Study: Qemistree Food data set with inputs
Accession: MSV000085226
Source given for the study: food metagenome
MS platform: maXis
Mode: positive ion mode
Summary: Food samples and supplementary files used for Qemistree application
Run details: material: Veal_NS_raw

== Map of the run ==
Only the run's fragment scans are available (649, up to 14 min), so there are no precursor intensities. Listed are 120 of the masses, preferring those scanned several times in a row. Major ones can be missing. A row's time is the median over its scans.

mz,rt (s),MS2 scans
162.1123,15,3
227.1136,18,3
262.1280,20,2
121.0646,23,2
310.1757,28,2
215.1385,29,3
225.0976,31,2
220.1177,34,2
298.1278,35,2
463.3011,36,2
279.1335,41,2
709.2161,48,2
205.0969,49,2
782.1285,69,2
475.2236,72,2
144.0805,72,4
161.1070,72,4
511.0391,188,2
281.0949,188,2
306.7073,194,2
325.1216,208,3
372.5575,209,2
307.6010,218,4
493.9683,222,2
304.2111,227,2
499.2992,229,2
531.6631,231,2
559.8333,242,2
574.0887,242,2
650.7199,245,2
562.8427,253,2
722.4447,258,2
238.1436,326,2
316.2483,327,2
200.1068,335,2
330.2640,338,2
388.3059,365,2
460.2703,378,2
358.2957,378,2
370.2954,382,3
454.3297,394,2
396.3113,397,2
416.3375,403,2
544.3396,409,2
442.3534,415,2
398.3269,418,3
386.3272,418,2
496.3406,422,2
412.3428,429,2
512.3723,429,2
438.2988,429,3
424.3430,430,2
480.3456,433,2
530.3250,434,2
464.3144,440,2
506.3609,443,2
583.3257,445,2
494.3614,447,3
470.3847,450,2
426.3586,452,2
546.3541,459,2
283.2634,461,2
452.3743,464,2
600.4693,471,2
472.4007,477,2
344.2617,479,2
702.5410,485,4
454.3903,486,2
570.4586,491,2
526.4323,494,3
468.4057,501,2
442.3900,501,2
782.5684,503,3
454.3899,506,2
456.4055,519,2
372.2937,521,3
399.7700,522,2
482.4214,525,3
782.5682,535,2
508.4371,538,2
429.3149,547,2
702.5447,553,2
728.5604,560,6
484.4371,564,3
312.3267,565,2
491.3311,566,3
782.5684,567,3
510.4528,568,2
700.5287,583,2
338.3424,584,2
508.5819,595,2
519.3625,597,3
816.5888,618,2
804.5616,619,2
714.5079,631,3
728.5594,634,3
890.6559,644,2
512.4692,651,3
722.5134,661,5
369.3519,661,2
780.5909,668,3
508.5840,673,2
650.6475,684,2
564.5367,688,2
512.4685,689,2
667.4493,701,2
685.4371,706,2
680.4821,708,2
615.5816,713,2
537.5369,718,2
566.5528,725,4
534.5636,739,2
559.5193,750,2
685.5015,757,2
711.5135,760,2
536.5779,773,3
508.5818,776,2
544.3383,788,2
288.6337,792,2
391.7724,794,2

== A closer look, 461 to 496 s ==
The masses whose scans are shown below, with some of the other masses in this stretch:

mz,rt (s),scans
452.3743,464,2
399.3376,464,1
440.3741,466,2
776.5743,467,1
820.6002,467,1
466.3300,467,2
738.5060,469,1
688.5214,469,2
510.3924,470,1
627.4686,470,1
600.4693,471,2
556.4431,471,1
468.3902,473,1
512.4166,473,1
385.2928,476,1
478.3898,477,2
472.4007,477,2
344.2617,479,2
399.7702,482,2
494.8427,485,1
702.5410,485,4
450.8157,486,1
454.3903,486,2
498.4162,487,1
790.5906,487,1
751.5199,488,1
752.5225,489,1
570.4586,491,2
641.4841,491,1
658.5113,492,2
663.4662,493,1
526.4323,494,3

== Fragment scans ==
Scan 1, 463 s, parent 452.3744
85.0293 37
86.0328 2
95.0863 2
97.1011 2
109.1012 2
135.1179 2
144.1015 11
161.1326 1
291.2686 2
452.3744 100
Level 3: CAR 20:2 | C27H49NO4 | [M+H]+. Double-bond position and branching are not determined.
Assigned peaks:
- 85.0293 C4H5O2+
- 95.0863 C7H11+
- 97.1011 C7H13+
- 109.1012 C8H13+
- 135.1179 C10H15+
- 144.1015 C7H14NO2+
- 161.1326 C12H17+
- 291.2686 C20H35O+
- 452.3744 precursor

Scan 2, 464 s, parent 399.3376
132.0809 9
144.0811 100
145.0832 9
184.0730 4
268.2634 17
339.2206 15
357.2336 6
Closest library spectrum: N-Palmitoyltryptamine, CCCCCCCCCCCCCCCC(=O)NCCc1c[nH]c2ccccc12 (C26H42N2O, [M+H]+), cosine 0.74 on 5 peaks; too weak to name it. Tentative formulas, best first: C26H43N2O+, score 0.15. By mass alone: 144.0811 C10H10N+, 132.0809 C9H10N+.

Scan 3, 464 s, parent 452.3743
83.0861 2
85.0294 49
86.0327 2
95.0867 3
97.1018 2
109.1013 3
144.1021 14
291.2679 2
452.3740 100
acylcarnitine; CAR 20:2; C27H49NO4; [M+H]+.
Assigned peaks:
- 83.0861 C6H11+
- 85.0294 C4H5O2+
- 97.1018 C7H13+
- 109.1013 C8H13+
- 144.1021 C7H14NO2+
- 291.2679 C20H35O+
- 452.3740 precursor

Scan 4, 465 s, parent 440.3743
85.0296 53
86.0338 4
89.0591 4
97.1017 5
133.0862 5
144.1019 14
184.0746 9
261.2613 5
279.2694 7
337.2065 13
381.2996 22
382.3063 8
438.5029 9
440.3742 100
Lipid: CAR 19:1 (C26H49NO4, [M+H]+).
Assigned peaks:
- 97.1017 C7H13+
- 144.1019 C7H14NO2+
- 279.2694 C19H35O+
- 381.2996 C23H41O4+
- 440.3742 precursor

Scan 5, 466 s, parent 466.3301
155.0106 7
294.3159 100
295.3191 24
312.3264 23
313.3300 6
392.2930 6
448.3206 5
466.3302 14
The ion is C23H49NO6P+. Estimated probability 1.00. Likely class: Glycerophospholipids.
Assigned peaks:
- 155.0106 C3H8O5P+
- 294.3159 C20H40N+
- 312.3264 C20H42NO+
- 392.2930 C20H43NO4P+
- 448.3206 C23H47NO5P+
- 466.3302 precursor

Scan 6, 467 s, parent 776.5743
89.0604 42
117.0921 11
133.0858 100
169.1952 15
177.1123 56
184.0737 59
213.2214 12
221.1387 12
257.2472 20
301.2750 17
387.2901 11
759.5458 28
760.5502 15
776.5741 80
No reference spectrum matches. Formula: undetermined. Neutral losses: NH3 to 759.5458. By mass alone: 169.1952 C12H25+, 89.0604 C4H9O2+.

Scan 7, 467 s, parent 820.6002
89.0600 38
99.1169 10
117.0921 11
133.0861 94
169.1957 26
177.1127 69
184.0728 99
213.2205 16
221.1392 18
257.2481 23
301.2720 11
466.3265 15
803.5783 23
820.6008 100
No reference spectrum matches. Formula: undetermined. By mass alone: 169.1957 C12H25+, 133.0861 C6H13O3+, 99.1169 C7H15+, 89.0600 C4H9O2+.

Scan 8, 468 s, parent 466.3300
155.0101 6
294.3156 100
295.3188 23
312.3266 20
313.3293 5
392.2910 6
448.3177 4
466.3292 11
The ion is C23H49NO6P+. Estimated probability 1.00. Likely class: Glycerophospholipids.
Assigned peaks:
- 155.0101 C3H8O5P+
- 294.3156 C20H40N+
- 312.3266 C20H42NO+
- 392.2910 C20H43NO4P+
- 448.3177 C23H47NO5P+
- 466.3292 precursor

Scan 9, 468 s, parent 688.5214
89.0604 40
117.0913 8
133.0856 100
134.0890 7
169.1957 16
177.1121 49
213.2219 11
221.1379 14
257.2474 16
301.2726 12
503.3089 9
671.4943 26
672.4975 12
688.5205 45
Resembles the [M+NH4]+ spectrum of Polidocanol (CCCCCCCCCCCCOCCOCCOCCOCCOCCOCCOCCOCCOCCO, m/z 600.4681); the precursor differs by +C4H8O2. Formula C34H70O12, [M+NH4]+. Treat the relationship as a lead only.
Assigned peaks:
- 89.0604 C4H9O2+
- 117.0913 C6H13O2+
- 133.0856 C6H13O3+
- 169.1957 C12H25+
- 177.1121 C8H17O4+
- 213.2219 C14H29O+
- 221.1379 C10H21O5+
- 257.2474 C16H33O2+
- 301.2726 C18H37O3+
- 503.3089 C22H47O12+
- 671.4943 C34H71O12+
- 688.5205 precursor

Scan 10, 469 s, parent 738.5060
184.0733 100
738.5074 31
Tentative composition C41H73NO8P+.

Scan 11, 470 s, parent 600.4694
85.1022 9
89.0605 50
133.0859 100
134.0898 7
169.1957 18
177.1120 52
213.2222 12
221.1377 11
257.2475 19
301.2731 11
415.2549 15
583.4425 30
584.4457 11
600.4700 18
Level 3: C30H62O10 | [M+NH4]+ | Polidocanol or isomer | CCCCCCCCCCCCOCCOCCOCCOCCOCCOCCOCCOCCOCCO Chain isomers are possible. (Organooxygen compounds).
Assigned peaks:
- 85.1022 C6H13+
- 89.0605 C4H9O2+
- 133.0859 C6H13O3+
- 169.1957 C12H25+
- 177.1120 C8H17O4+
- 213.2222 C14H29O+
- 221.1377 C10H21O5+
- 257.2475 C16H33O2+
- 301.2731 C18H37O3+
- 415.2549 C18H39O10+
- 583.4425 C30H63O10+
- 600.4700 precursor

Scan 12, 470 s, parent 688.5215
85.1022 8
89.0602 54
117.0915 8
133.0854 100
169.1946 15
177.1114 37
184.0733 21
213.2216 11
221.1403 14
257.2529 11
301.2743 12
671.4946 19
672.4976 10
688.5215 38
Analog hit: Polidocanol | CCCCCCCCCCCCOCCOCCOCCOCCOCCOCCOCCOCCOCCO | [M+NH4]+ | delta +88.0524 | +C4H8O2. That gives C34H70O12 ([M+NH4]+). The scaffold is a hypothesis.
Assigned peaks:
- 85.1022 C6H13+
- 89.0602 C4H9O2+
- 117.0915 C6H13O2+
- 133.0854 C6H13O3+
- 169.1946 C12H25+
- 177.1114 C8H17O4+
- 213.2216 C14H29O+
- 221.1403 C13H19NO2+•
- 301.2743 C18H37O3+
- 671.4946 C34H71O12+
- 688.5215 precursor

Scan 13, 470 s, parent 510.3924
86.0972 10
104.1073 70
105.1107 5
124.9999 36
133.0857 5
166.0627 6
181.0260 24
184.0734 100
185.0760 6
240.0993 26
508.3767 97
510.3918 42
C26H57NO6P+; most likely C26H56NO6P as [M+H]+. No structure assigned. Estimated probability 0.98. Likely class: Glycerophospholipids.
Assigned peaks:
- 86.0972 C5H12N+
- 104.1073 C5H14NO+
- 124.9999 C2H6O4P+
- 166.0627 C5H13NO3P+
- 181.0260 C5H10O5P+
- 240.0993 C8H19NO5P+
- 510.3918 precursor

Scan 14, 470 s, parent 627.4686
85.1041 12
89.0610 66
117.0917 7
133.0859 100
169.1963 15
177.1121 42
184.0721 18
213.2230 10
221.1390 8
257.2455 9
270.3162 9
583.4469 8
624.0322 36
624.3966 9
Tentative composition C32H67O11+. This spectrum alone may not be enough to confirm it.

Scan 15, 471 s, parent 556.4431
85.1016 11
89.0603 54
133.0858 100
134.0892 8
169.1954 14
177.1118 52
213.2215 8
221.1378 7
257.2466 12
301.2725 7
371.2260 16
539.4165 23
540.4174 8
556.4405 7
[M+NH4]+ of C28H58O9; a weak lead is Octaethylene glycol monododecyl ether, CCCCCCCCCCCCOCCOCCOCCOCCOCCOCCOCCOCCO or something close to it. Estimated probability 0.56. Likely class: Organooxygen compounds.
Assigned peaks:
- 85.1016 C6H13+
- 89.0603 C4H9O2+
- 133.0858 C6H13O3+
- 169.1954 C12H25+
- 177.1118 C8H17O4+
- 213.2215 C14H29O+
- 221.1378 C10H21O5+
- 257.2466 C16H33O2+
- 301.2725 C18H37O3+
- 371.2260 C16H35O9+
- 539.4165 C28H59O9+
- 556.4405 precursor

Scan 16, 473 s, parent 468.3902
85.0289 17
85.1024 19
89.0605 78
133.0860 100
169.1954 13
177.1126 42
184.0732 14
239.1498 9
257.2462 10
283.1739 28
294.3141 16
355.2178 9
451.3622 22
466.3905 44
[M+NH4]+ of C24H50O7; a weak lead is Hexaethylene glycol monododecyl ether, CCCCCCCCCCCCOCCOCCOCCOCCOCCOCCO or something close to it. Estimated probability 0.50. Likely class: Organooxygen compounds.
Assigned peaks:
- 85.0289 C4H5O2+
- 169.1954 C12H25+
- 239.1498 C10H23O6+
- 283.1739 C12H27O7+
- 451.3622 C24H51O7+
Ranked candidates for C24H50O7 [M+NH4]+:
- 0.40 Hexaethylene glycol monododecyl ether, CCCCCCCCCCCCOCCOCCOCCOCCOCCOCCO
- 0.04 CCCCCCCC(CCCC)OCCOCCOCCOCCOCCOCCO
- 0.56 none of these

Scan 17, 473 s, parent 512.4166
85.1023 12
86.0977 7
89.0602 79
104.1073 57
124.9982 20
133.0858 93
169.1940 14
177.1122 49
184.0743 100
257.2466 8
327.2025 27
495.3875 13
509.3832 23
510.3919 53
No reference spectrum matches. Formula: undetermined. By mass alone: 104.1073 C5H14NO+, 89.0602 C4H9O2+.

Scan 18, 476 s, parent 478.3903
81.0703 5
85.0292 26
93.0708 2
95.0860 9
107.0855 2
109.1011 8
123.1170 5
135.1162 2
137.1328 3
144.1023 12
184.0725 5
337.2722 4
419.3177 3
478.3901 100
Fragments are those of a acylcarnitine. Mass fits CAR 22:3, C29H51NO4, as [M+H]+. Double-bond position and branching are not determined.
Assigned peaks:
- 81.0703 C6H9+
- 85.0292 C4H5O2+
- 93.0708 C7H9+
- 95.0860 C7H11+
- 107.0855 C8H11+
- 109.1011 C8H13+
- 123.1170 C9H15+
- 135.1162 C10H15+
- 137.1328 C10H17+
- 144.1023 C7H14NO2+
- 337.2722 C21H37O3+
- 419.3177 C26H43O4+
- 478.3901 precursor

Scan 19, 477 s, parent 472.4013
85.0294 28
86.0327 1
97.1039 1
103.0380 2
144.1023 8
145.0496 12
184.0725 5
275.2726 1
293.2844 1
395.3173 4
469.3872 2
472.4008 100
Fragments are those of a acylcarnitine. Mass fits CAR 20:0;O, C27H53NO5, as [M+H]+.
Assigned peaks:
- 85.0294 C4H5O2+
- 144.1023 C7H14NO2+
- 145.0496 C6H9O4+
- 293.2844 C20H37O+
- 395.3173 C24H43O4+
- 472.4008 precursor

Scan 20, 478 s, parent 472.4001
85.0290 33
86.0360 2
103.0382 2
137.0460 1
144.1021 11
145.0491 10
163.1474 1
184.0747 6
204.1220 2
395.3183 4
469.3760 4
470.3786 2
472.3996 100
Fragments are those of a acylcarnitine. Mass fits CAR 20:0;O, C27H53NO5, as [M+H]+. The places of the oxygens and of any double bond are not determined.
Assigned peaks:
- 85.0290 C4H5O2+
- 103.0382 C4H7O3+
- 144.1021 C7H14NO2+
- 145.0491 C6H9O4+
- 163.1474 C12H19+
- 204.1220 C9H18NO4+
- 472.3996 precursor

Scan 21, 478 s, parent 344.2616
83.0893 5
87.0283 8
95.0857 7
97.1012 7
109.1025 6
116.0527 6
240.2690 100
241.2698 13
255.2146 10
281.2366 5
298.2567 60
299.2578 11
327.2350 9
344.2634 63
C19H38NO2S+; most likely C19H37NO2S as [M+H]+. No structure assigned. Estimated probability 0.98. Likely class: Carboxylic acids and derivatives.
Assigned peaks:
- 95.0857 C7H11+
- 97.1012 C7H13+
- 116.0527 C5H10NS+
- 240.2690 C16H34N+
- 255.2146 C16H31S+
- 298.2567 C18H36NS+
- 327.2350 C19H35O2S+
- 344.2634 precursor
Ranked candidates for C19H37NO2S [M+H]+:
- 0.21 CCCCCCCCCCCCCCCC1NC(C(=O)O)CS1 (in silico)
- 0.79 none of these

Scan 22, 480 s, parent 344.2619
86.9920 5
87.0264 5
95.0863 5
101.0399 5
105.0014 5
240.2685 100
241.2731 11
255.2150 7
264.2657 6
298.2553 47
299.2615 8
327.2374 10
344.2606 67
C19H38NO2S+; most likely C19H37NO2S as [M+H]+. No structure assigned. Estimated probability 0.98. Likely class: Carboxylic acids and derivatives.
Assigned peaks:
- 87.0264 C4H7S+
- 95.0863 C7H11+
- 105.0014 C3H5O2S+
- 240.2685 C16H34N+
- 255.2150 C16H31S+
- 298.2553 C18H36NS+
- 327.2374 C19H35O2S+
- 344.2606 precursor
Ranked candidates for C19H37NO2S [M+H]+:
- 0.21 CCCCCCCCCCCCCCCC1NC(C(=O)O)CS1 (in silico)
- 0.79 none of these

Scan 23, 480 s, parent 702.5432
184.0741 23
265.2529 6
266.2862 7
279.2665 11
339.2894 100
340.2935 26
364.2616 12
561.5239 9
The ion is C39H77NO7P+. Estimated probability 1.00. Likely class: Glycerophospholipids.
Assigned peaks:
- 265.2529 C18H33O+
- 339.2894 C21H39O3+
- 364.2616 C18H39NO4P+
- 561.5239 C37H69O3+

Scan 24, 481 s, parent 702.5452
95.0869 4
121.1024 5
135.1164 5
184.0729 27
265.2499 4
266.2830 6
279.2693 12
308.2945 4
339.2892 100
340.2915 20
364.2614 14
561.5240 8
The ion is C39H77NO7P+. Estimated probability 1.00. Likely class: Glycerophospholipids.
Assigned peaks:
- 135.1164 C10H15+
- 266.2830 C18H36N+
- 279.2693 C19H35O+
- 308.2945 C20H38NO+
- 339.2892 C21H39O3+
- 364.2614 C18H39NO4P+
- 561.5240 C37H69O3+

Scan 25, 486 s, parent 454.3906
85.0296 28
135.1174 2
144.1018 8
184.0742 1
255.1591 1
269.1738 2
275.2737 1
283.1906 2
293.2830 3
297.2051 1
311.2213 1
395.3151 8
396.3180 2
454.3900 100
Level 3: CAR 20:1 | C27H51NO4 | [M+H]+. The chain is known only by its carbons and double bonds.
Assigned peaks:
- 135.1174 C10H15+
- 144.1018 C7H14NO2+
- 255.1591 C14H23O4+
- 269.1738 C15H25O4+
- 275.2737 C20H35+
- 283.1906 C16H27O4+
- 293.2830 C20H37O+
- 297.2051 C17H29O4+
- 311.2213 C18H31O4+
- 395.3151 C24H43O4+
- 454.3900 precursor

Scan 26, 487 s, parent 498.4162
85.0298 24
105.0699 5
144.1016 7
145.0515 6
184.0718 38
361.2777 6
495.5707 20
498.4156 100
[M+H]+ of CAR 22:1;O, C29H55NO5 (rule-based lipid annotation).
Assigned peaks:
- 105.0699 C8H9+
- 144.1016 C7H14NO2+
- 145.0515 C9H7NO+•
- 498.4156 precursor

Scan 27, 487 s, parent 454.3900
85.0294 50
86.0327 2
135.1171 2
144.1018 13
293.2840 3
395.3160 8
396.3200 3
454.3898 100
[M+H]+ of CAR 20:1, C27H51NO4 (rule-based lipid annotation). The chain is known only by its carbons and double bonds.
Assigned peaks:
- 85.0294 C4H5O2+
- 135.1171 C10H15+
- 144.1018 C7H14NO2+
- 293.2840 C20H37O+
- 395.3160 C24H43O4+
- 454.3898 precursor

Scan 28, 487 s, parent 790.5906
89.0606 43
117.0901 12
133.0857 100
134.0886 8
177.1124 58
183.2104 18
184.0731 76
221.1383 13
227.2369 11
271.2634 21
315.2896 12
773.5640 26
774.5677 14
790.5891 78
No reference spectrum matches. Formula: undetermined. Neutral losses: NH3 to 773.5640. By mass alone: 89.0606 C4H9O2+.

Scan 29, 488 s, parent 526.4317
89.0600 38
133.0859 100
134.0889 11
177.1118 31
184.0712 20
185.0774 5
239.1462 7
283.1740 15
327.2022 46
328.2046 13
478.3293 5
C27H60NO8+; most likely C27H56O8 as [M+NH4]+. No structure assigned. Estimated probability 0.95. Likely class: Organooxygen compounds.
Assigned peaks:
- 283.1740 C12H27O7+
- 327.2022 C14H31O8+
Ranked candidates for C27H56O8 [M+NH4]+:
- 0.19 CCCCCCCCCCCCCOCCOCCOCCOCCOCCOCCOCCO
- 0.10 CCCCCCCCCCCC(C)OCCOCCOCCOCCOCCOCCOCCO (in silico)
- 0.71 none of these

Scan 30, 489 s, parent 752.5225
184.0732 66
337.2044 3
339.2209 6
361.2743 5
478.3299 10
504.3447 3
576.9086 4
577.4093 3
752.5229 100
PC 34:5, C42H74NO8P, [M+H]+; phosphatidylcholine by its class-specific fragments. Sum composition; the individual chains are not resolved.
Assigned peaks:
- 361.2743 C23H37O3+
- 478.3299 C24H49NO6P+
- 504.3447 C26H51NO6P+
- 752.5229 precursor

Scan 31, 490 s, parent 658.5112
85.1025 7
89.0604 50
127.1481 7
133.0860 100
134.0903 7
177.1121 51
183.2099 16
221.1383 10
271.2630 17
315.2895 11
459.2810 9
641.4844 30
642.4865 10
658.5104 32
[M+NH4]+ of C33H68O11; a weak lead is C13-Alcohol-10-ethoxylate, CCCCCCCCCCCCCOCCOCCOCCOCCOCCOCCOCCOCCOCCOCCO or something close to it. Estimated probability 0.52.
Assigned peaks:
- 89.0604 C4H9O2+
- 127.1481 C9H19+
- 133.0860 C6H13O3+
- 177.1121 C8H17O4+
- 183.2099 C13H27+
- 221.1383 C10H21O5+
- 271.2630 C17H35O2+
- 315.2895 C19H39O3+
- 459.2810 C20H43O11+
- 641.4844 C33H69O11+
- 658.5104 precursor
Ranked candidates for C33H68O11 [M+NH4]+:
- 0.40 C13-Alcohol-10-ethoxylate, CCCCCCCCCCCCCOCCOCCOCCOCCOCCOCCOCCOCCOCCOCCO
- 0.07 CC(C)CCCCCCCCCCOCCOCCOCCOCCOCCOCCOCCOCCOCCOCCO
- 0.53 none of these

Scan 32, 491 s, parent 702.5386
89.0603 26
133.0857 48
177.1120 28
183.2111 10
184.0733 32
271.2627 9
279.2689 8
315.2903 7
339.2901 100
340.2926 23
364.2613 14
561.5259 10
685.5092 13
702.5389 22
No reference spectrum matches. Formula: undetermined. Neutral losses: NH3 to 685.5092. By mass alone: 89.0603 C4H9O2+.

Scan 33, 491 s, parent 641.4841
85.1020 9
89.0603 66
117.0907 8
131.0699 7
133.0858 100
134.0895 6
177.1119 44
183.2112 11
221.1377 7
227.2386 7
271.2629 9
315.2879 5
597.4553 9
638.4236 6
Comes out with scan 31, and the two masses fit one molecule, C33H68O11, as [M+NH4]+ there and [M+H]+ here. [M+H]+ of C33H68O11; a weak lead is C13-Alcohol-10-ethoxylate, CCCCCCCCCCCCCOCCOCCOCCOCCOCCOCCOCCOCCOCCOCCO or something close to it. Estimated probability 0.51. Likely class: Organooxygen compounds.
Assigned peaks:
- 85.1020 C6H13+
- 89.0603 C4H9O2+
- 117.0907 C6H13O2+
- 131.0699 C6H11O3+
- 133.0858 C6H13O3+
- 177.1119 C8H17O4+
- 183.2112 C13H27+
- 221.1377 C10H21O5+
- 271.2629 C17H35O2+
- 315.2879 C19H39O3+
- 597.4553 C31H65O10+
Ranked candidates for C33H68O11 [M+H]+:
- 0.34 C13-Alcohol-10-ethoxylate, CCCCCCCCCCCCCOCCOCCOCCOCCOCCOCCOCCOCCOCCOCCO
- 0.03 CC(C)CCCCCCCCCCOCCOCCOCCOCCOCCOCCOCCOCCOCCOCCO
- 0.63 none of these

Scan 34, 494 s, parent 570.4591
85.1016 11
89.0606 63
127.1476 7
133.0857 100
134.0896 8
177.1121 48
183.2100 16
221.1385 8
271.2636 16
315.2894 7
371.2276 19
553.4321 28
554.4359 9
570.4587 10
Level 3: related to the [M+NH4]+ ion of Polidocanol, CCCCCCCCCCCCOCCOCCOCCOCCOCCOCCOCCOCCOCCO, with -CH2O (-30.0106 Da). Formula C29H60O9, [M+NH4]+. The formula is firmer than the structure.
Assigned peaks:
- 85.1016 C6H13+
- 89.0606 C4H9O2+
- 127.1476 C9H19+
- 133.0857 C6H13O3+
- 177.1121 C8H17O4+
- 183.2100 C13H27+
- 221.1385 C10H21O5+
- 271.2636 C17H35O2+
- 371.2276 C16H35O9+
- 553.4321 C29H61O9+
- 570.4587 precursor

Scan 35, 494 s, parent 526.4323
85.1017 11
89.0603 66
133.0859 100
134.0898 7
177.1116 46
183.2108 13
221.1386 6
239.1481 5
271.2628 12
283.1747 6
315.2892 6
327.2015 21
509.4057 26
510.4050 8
C27H60NO8+; most likely C27H56O8 as [M+NH4]+. No structure assigned. Estimated probability 0.93. Likely class: Organooxygen compounds.
Assigned peaks:
- 85.1017 C6H13+
- 183.2108 C13H27+
- 239.1481 C10H23O6+
- 271.2628 C17H35O2+
- 283.1747 C12H27O7+
- 327.2015 C14H31O8+
- 509.4057 C27H57O8+
Ranked candidates for C27H56O8 [M+NH4]+:
- 0.19 CCCCCCCCCCCCCOCCOCCOCCOCCOCCOCCOCCO
- 0.10 CCCCCCCCCCCC(C)OCCOCCOCCOCCOCCOCCOCCO (in silico)
- 0.71 none of these

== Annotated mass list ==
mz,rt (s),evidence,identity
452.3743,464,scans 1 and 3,"CAR 20:2, C27H49NO4 [M+H]+"
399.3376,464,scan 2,unknown
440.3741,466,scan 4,"CAR 19:1, C26H49NO4 [M+H]+"
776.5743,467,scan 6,unknown
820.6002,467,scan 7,unknown
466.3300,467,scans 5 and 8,C23H49NO6P+
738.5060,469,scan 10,tentatively C41H73NO8P+
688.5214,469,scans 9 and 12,probably C34H70O12 [M+NH4]+
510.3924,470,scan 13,probably C26H56NO6P [M+H]+
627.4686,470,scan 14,tentatively C32H67O11+
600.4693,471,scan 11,"tentatively Polidocanol or an isomer, C30H62O10 [M+NH4]+, usually a lab contaminant"
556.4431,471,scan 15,"tentatively Octaethylene glycol monododecyl ether or an isomer, C28H58O9 [M+NH4]+, usually a lab contaminant"
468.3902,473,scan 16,"tentatively Hexaethylene glycol monododecyl ether or an isomer, C24H50O7 [M+NH4]+, usually a lab contaminant"
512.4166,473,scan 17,unknown
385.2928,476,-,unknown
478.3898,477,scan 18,"CAR 22:3, C29H51NO4 [M+H]+"
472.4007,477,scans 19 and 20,"CAR 20:0;O, C27H53NO5 [M+H]+"
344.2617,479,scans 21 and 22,probably C19H37NO2S [M+H]+
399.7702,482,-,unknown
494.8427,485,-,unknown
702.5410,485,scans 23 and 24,C39H77NO7P+
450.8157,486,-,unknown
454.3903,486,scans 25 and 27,"CAR 20:1, C27H51NO4 [M+H]+"
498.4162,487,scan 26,"CAR 22:1;O, C29H55NO5 [M+H]+"
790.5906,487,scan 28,unknown
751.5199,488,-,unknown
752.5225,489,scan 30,"PC 34:5, C42H74NO8P [M+H]+"
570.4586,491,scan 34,probably C29H60O9 [M+NH4]+
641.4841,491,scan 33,"tentatively C13-Alcohol-10-ethoxylate or an isomer, C33H68O11 [M+H]+, usually a lab contaminant"
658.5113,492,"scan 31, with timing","probably [M+NH4]+ of the molecule that gives 641.4841 (tentatively C13-Alcohol-10-ethoxylate or an isomer), usually a lab contaminant"
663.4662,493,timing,"probably [M+Na]+ of the molecule that gives 641.4841 (tentatively C13-Alcohol-10-ethoxylate or an isomer), usually a lab contaminant"
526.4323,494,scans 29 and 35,probably C27H56O8 [M+NH4]+

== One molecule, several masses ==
- At 491 s, 3 masses probably come from one molecule, tentatively C13-Alcohol-10-ethoxylate or an isomer (C33H68O11), usually a lab contaminant: 641.4841 [M+H]+, 663.4662 [M+Na]+ and 658.5113 [M+NH4]+.